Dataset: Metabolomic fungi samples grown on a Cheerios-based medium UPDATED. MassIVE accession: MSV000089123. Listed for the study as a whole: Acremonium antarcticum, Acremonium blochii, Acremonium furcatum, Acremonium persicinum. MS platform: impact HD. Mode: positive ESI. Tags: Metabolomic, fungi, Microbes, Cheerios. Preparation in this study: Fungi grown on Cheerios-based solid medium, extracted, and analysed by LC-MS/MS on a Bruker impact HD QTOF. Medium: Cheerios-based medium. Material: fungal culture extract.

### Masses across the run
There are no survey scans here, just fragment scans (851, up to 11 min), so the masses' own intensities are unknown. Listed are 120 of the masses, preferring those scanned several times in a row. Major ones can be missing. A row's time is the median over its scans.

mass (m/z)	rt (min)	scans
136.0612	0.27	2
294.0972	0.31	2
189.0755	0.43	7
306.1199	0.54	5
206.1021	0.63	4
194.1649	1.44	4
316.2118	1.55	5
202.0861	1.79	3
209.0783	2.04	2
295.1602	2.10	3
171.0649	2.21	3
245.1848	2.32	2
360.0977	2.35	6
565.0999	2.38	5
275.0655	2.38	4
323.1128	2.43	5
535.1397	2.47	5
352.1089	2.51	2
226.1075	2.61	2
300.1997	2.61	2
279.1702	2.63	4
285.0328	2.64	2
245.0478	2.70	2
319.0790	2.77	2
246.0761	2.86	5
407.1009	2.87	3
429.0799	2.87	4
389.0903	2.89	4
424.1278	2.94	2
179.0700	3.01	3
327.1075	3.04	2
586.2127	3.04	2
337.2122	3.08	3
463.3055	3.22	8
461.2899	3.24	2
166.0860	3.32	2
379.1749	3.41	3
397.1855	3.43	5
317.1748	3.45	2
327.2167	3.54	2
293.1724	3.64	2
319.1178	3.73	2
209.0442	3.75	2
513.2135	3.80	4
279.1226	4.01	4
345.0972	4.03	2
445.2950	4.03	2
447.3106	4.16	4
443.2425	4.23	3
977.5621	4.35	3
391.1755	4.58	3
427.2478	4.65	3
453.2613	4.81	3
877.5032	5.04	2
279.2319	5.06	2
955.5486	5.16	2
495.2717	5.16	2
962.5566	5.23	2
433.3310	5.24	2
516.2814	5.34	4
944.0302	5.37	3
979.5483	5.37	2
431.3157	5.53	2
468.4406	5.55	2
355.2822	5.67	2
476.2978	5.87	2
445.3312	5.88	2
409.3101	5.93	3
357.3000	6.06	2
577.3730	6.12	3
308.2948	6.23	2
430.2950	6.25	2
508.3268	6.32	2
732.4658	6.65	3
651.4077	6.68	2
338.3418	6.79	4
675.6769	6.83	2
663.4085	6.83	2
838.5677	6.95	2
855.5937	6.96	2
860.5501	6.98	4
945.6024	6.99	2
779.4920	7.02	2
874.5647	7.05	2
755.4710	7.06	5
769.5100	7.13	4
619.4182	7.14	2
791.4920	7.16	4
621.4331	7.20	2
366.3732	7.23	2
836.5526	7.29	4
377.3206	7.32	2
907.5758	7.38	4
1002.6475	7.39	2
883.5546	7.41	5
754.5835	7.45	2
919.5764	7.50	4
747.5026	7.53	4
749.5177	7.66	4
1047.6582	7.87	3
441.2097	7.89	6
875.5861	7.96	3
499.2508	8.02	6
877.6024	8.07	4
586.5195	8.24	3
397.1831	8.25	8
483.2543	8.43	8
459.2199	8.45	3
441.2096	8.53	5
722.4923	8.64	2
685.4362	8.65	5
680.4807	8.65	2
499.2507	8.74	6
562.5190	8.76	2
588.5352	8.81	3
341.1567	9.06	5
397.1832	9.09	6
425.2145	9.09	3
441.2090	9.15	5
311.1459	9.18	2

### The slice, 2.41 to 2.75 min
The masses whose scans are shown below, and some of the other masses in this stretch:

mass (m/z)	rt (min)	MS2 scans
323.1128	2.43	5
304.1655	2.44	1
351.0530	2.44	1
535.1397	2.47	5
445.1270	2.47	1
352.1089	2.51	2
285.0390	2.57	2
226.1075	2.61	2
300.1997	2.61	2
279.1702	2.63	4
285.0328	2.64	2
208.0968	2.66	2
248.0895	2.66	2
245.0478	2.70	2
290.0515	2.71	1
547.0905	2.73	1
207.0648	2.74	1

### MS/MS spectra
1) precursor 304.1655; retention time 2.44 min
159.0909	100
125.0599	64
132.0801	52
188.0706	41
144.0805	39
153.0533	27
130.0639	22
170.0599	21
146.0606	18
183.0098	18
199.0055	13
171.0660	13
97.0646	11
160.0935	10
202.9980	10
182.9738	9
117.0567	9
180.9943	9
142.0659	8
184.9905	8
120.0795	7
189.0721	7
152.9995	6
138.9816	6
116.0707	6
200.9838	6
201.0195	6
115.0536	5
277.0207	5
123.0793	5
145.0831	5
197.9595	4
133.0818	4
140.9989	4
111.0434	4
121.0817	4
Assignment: [M+H]+ of C16H21N3O3; a weak lead is tryptophylvaline, CC(C)C(NC(=O)C(N)Cc1c[nH]c2ccccc12)C(=O)O or something close to it. Confidence 0.67. Class: Carboxylic acids and derivatives.
Peak formulas, by exact mass: 97.0646: C6H9O+; 115.0536: C9H7+; 116.0707: C5H10NO2+; 120.0795: C8H10N+; 125.0599: C7H9O2+; 130.0639: C9H8N+; 132.0801: C9H10N+; 144.0805: C10H10N+; 146.0606: C9H8NO+; 153.0533: C8H9O3+; 159.0909: C10H11N2+; 170.0599: C11H8NO+; 188.0706: C11H10NO2+

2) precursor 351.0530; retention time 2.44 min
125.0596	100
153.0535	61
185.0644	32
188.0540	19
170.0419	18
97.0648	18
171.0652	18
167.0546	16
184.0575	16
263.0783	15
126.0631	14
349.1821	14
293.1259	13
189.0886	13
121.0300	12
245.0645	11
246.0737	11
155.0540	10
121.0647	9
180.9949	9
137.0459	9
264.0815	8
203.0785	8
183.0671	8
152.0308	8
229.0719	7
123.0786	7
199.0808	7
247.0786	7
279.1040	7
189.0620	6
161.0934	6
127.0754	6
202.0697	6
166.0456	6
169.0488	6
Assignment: Fragments with one fitting formula: 127.0754 C7H11O2+, 125.0596 C7H9O2+, 121.0647 C8H9O+, 97.0648 C6H9O+.

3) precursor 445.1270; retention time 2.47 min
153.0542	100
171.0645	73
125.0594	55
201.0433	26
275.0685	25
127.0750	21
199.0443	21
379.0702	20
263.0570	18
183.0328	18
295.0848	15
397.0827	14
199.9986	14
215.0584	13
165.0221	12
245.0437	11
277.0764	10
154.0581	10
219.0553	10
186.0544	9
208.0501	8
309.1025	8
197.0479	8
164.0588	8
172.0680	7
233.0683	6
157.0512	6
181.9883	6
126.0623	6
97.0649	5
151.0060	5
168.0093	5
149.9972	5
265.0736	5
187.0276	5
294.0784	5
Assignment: Fragments with one fitting formula: 125.0594 C7H9O2+, 97.0649 C6H9O+. Tentative formulas, best first: C18H25N2O9S+, score 0.18.

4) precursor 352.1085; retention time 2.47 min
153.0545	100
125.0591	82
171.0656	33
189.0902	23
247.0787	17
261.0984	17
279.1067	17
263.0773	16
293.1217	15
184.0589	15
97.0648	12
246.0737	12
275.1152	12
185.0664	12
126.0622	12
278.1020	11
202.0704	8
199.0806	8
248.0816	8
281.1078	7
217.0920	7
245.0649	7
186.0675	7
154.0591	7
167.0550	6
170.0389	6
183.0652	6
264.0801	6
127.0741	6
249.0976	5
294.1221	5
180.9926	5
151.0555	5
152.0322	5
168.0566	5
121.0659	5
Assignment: Fragments with one fitting formula: 97.0648 C6H9O+.

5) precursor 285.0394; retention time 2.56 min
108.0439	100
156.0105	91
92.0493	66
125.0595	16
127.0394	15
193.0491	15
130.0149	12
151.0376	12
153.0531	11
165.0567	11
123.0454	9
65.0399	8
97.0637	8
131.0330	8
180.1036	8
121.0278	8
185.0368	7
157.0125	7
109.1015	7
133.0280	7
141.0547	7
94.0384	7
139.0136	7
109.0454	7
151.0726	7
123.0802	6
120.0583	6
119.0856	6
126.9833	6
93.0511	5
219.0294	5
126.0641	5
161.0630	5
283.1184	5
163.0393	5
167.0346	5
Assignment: Ion formula probably C15H9O6+. Another ion of the same compound would help confirm this. Much of the strong signal is not assigned to this ion.

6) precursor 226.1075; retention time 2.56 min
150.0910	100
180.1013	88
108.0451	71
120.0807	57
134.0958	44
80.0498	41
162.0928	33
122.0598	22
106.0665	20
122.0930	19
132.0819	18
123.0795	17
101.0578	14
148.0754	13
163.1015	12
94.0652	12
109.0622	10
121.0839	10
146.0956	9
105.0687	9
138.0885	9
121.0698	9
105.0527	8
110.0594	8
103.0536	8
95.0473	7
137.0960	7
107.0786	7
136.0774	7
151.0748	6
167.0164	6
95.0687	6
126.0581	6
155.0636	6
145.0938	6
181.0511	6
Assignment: C11H16NO4+; most likely C11H15NO4 as [M+H]+. No structure assigned. Confidence 0.97.
Peak formulas, by exact mass: 80.0498: C5H6N+; 94.0652: C6H8N+; 103.0536: C8H7+; 105.0687: C8H9+; 108.0451: C6H6NO+; 110.0594: C6H8NO+; 120.0807: C8H10N+; 122.0598: C7H8NO+; 134.0958: C9H12N+; 137.0960: C9H13O+; 146.0956: C10H12N+; 148.0754: C9H10NO+; 150.0910: C9H12NO+; 151.0748: C9H11O2+; 180.1013: C10H14NO2+

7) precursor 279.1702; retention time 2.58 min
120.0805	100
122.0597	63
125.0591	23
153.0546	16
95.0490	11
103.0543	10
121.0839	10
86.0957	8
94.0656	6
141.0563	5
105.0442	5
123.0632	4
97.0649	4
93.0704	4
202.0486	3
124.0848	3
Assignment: C15H23N2O3+; most likely C15H22N2O3 as [M+H]+. No structure assigned. Confidence 0.99. Class: Carboxylic acids and derivatives.
Candidates for C15H22N2O3 [M+H]+, with the chance of each: 0.06 Phenylalanylisoleucine, CCC(C)C(NC(=O)C(N)Cc1ccccc1)C(=O)O; 0.04 H-Phe-Leu-OH, CC(C)CC(NC(=O)C(N)Cc1ccccc1)C(=O)O; 0.90 none of these
Peak formulas, by exact mass: 86.0957: C5H12N+; 94.0656: C6H8N+; 95.0490: C6H7O+; 103.0543: C8H7+; 105.0442: C6H5N2+; 120.0805: C8H10N+; 122.0597: C7H8NO+; 125.0591: C7H9O2+; 153.0546: C8H9O3+

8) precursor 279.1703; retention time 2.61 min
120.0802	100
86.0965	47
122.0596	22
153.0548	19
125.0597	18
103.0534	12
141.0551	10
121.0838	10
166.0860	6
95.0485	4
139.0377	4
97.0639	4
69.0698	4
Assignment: Formula C15H22N2O3, ion [M+H]+. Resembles H-Leu-Phe-OH (CC(C)CC(N)C(=O)NC(Cc1ccccc1)C(=O)O) but not peak for peak; possibly an isomer. The spectrum does not separate it from Phenylalanylisoleucine (CCC(C)C(NC(=O)C(N)Cc1ccccc1)C(=O)O). Belongs to Organic acids and derivatives / Carboxylic acids and derivatives.
Peak formulas, by exact mass: 69.0698: C5H9+; 86.0965: C5H12N+; 103.0534: C8H7+; 120.0802: C8H10N+; 166.0860: C9H12NO2+

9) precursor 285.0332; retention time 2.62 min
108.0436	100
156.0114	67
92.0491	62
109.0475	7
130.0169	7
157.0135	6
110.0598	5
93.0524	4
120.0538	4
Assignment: Not annotated.

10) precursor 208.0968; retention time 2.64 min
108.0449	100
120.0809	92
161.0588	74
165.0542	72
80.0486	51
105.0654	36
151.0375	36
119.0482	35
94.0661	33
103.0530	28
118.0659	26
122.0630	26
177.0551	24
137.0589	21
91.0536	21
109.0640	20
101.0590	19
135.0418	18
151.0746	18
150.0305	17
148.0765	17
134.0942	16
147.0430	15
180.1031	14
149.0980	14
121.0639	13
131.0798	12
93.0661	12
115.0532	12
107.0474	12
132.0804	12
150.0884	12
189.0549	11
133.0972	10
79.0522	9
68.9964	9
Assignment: Ion formula C11H14NO3+; adduct and structure open. Confidence 0.98.
Peak formulas, by exact mass: 68.9964: C3HO2+; 80.0486: C5H6N+; 91.0536: C7H7+; 101.0590: C5H9O2+; 103.0530: C8H7+; 108.0449: C6H6NO+; 109.0640: C7H9O+; 115.0532: C9H7+; 119.0482: C8H7O+; 120.0809: C8H10N+; 121.0639: C8H9O+; 132.0804: C9H10N+; 137.0589: C8H9O2+; 147.0430: C9H7O2+; 150.0305: C8H6O3+•; 151.0746: C9H11O2+; 161.0588: C10H9O2+; 165.0542: C9H9O3+; 177.0551: C10H9O3+

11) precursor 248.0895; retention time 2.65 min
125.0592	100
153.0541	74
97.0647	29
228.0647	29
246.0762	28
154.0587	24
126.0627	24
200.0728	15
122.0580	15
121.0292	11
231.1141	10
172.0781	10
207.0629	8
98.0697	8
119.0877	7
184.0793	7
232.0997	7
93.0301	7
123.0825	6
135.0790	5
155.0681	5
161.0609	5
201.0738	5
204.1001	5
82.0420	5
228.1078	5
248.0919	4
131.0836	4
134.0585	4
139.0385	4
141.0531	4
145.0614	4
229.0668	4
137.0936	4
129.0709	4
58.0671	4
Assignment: Elutes with scan 6, and together they fit one molecule, C11H15NO4, as [M+H]+ there and [M+Na]+ here. So this ion is probably C11H15NNaO4+.
Peak formulas, by exact mass: 93.0301: C4H6NaO+; 97.0647: C6H9O+; 122.0580: C5H9NNaO+; 125.0592: C7H9O2+; 139.0385: C7H7O3+; 145.0614: C8H10NaO+; 153.0541: C8H9O3+; 155.0681: C6H12NaO3+; 207.0629: C9H12NaO4+

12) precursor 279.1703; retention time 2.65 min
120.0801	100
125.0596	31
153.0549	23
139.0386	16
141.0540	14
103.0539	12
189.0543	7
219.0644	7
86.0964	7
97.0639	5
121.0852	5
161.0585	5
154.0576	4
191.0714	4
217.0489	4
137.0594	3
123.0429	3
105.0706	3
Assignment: C15H23N2O3+; most likely C15H22N2O3 as [M+H]+. No structure assigned. Confidence 1.00. Class: Carboxylic acids and derivatives.
Candidates for C15H22N2O3 [M+H]+, with the chance of each: 0.16 H-Phe-Leu-OH, CC(C)CC(NC(=O)C(N)Cc1ccccc1)C(=O)O; 0.12 Phenylalanylisoleucine, CCC(C)C(NC(=O)C(N)Cc1ccccc1)C(=O)O; 0.72 none of these
Peak formulas, by exact mass: 86.0964: C5H12N+; 97.0639: C6H9O+; 103.0539: C8H7+; 120.0801: C8H10N+; 125.0596: C7H9O2+; 139.0386: C7H7O3+; 141.0540: C7H9O3+; 153.0549: C8H9O3+; 161.0585: C10H9O2+

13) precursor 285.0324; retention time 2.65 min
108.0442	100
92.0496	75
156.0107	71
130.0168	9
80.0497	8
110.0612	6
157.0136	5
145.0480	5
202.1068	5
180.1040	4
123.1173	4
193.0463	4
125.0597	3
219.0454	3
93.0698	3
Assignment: Fragments with one fitting formula: 80.0497 C5H6N+.

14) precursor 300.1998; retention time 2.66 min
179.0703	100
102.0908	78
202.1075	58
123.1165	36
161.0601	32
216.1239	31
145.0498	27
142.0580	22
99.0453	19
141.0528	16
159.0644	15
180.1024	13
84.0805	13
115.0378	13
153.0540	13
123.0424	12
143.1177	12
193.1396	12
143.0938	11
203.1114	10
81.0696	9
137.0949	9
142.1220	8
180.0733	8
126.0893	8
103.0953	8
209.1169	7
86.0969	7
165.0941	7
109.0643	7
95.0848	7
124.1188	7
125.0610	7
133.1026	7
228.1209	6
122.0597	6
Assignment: Fragments with one fitting formula: 143.1177 C7H15N2O+, 123.1165 C9H15+, 95.0848 C7H11+, 86.0969 C5H12N+, 84.0805 C5H10N+, 81.0696 C6H9+.

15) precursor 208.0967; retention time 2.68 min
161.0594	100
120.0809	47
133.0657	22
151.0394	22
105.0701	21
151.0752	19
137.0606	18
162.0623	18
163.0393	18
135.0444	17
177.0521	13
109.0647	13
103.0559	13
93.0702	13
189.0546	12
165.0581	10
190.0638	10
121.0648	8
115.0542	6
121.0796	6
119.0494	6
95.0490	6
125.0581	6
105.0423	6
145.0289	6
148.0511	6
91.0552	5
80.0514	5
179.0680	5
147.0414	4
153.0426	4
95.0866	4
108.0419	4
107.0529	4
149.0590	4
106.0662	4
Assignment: Ion formula C11H14NO3+; adduct and structure open. Confidence 0.95.
Peak formulas, by exact mass: 93.0702: C7H9+; 95.0490: C6H7O+; 105.0701: C8H9+; 109.0647: C7H9O+; 115.0542: C9H7+; 119.0494: C8H7O+; 120.0809: C8H10N+; 121.0648: C8H9O+; 135.0444: C8H7O2+; 145.0289: C9H5O2+; 151.0394: C8H7O3+; 151.0752: C9H11O2+; 161.0594: C10H9O2+; 163.0393: C9H7O3+

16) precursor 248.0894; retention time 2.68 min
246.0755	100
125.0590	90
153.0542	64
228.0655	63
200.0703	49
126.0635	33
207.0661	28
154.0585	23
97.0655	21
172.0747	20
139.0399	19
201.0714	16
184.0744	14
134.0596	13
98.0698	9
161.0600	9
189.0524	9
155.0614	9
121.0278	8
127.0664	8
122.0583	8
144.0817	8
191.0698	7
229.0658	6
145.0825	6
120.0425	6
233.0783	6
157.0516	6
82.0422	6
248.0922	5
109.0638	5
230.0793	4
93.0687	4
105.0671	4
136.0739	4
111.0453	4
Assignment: Elutes with scan 6, and the two masses fit one molecule, C11H15NO4, as [M+H]+ there and [M+Na]+ here. The ion is then C11H15NNaO4+.

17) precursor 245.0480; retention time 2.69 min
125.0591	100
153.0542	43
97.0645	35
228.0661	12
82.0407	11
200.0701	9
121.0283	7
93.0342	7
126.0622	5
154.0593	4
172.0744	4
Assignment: C10H13O5S+; most likely C10H12O5S as [M+H]+. No structure assigned. Confidence 0.86.
Peak formulas, by exact mass: 93.0342: C6H5O+; 97.0645: C6H9O+; 121.0283: C7H5O2+; 125.0591: C7H9O2+; 153.0542: C8H9O3+

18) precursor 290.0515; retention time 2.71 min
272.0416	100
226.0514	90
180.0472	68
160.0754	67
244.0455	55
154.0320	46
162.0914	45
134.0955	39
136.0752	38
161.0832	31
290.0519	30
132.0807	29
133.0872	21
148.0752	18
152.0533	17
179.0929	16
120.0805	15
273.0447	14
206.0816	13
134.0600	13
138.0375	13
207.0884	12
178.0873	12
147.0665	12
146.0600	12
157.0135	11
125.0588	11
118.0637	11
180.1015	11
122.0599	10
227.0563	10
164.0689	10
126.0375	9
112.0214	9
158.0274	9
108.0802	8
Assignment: Ion formula probably C11H16NO4S2+. Confidence 0.57.
Peak formulas, by exact mass: 108.0802: C7H10N+; 112.0214: C5H6NS+; 120.0805: C8H10N+; 122.0599: C7H8NO+; 125.0588: C7H9O2+; 126.0375: C6H8NS+; 132.0807: C9H10N+; 134.0600: C8H8NO+; 134.0955: C9H12N+; 136.0752: C8H10NO+; 138.0375: C7H8NS+; 146.0600: C9H8NO+; 148.0752: C9H10NO+; 152.0533: C8H10NS+; 154.0320: C7H8NOS+; 157.0135: C7H9S2+; 158.0274: C6H8NO2S+; 160.0754: C10H10NO+; 161.0832: C10H11NO+•; 162.0914: C10H12NO+; 179.0929: C10H13NO2+•; 180.0472: C9H10NOS+; 180.1015: C10H14NO2+; 206.0816: C11H12NO3+; 207.0884: C11H13NO3+•; 226.0514: C10H12NO3S+; 244.0455: C10H14NO2S2+; 272.0416: C11H14NO3S2+; 290.0519: C11H16NO4S2+ precursor

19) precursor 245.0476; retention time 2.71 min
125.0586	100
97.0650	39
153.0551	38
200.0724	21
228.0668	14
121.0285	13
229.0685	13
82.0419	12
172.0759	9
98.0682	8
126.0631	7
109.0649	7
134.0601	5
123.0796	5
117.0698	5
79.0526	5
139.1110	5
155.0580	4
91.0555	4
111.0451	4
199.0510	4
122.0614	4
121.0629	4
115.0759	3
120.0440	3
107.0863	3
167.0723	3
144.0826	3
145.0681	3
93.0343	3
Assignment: C10H13O5S+; most likely C10H12O5S as [M+H]+. No structure assigned. Confidence 0.84.
Peak formulas, by exact mass: 97.0650: C6H9O+; 109.0649: C7H9O+; 117.0698: C9H9+; 121.0285: C7H5O2+; 125.0586: C7H9O2+; 153.0551: C8H9O3+

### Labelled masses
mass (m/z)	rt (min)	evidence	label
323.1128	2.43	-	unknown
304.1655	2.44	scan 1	tentatively tryptophylvaline or an isomer, C16H21N3O3 [M+H]+
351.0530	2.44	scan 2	unknown
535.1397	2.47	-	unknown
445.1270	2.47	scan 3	unknown
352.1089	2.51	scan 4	unknown
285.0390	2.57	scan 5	tentatively C15H9O6+ (the spectrum may be mixed)
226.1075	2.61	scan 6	probably C11H15NO4 [M+H]+
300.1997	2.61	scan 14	unknown
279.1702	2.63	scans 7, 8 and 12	tentatively H-Leu-Phe-OH or an isomer, C15H22N2O3 [M+H]+
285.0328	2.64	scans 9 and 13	unknown
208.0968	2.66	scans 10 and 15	C11H14NO3+
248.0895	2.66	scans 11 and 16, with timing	probably [M+Na]+ of the molecule that gives 226.1075 (C11H15NO4)
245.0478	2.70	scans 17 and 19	probably C10H12O5S [M+H]+
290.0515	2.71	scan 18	tentatively C11H16NO4S2+
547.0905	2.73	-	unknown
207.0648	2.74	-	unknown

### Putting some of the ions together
- At 2.61 min, 2 masses probably come from one molecule, C11H15NO4: 226.1075 [M+H]+ and 248.0895 [M+Na]+.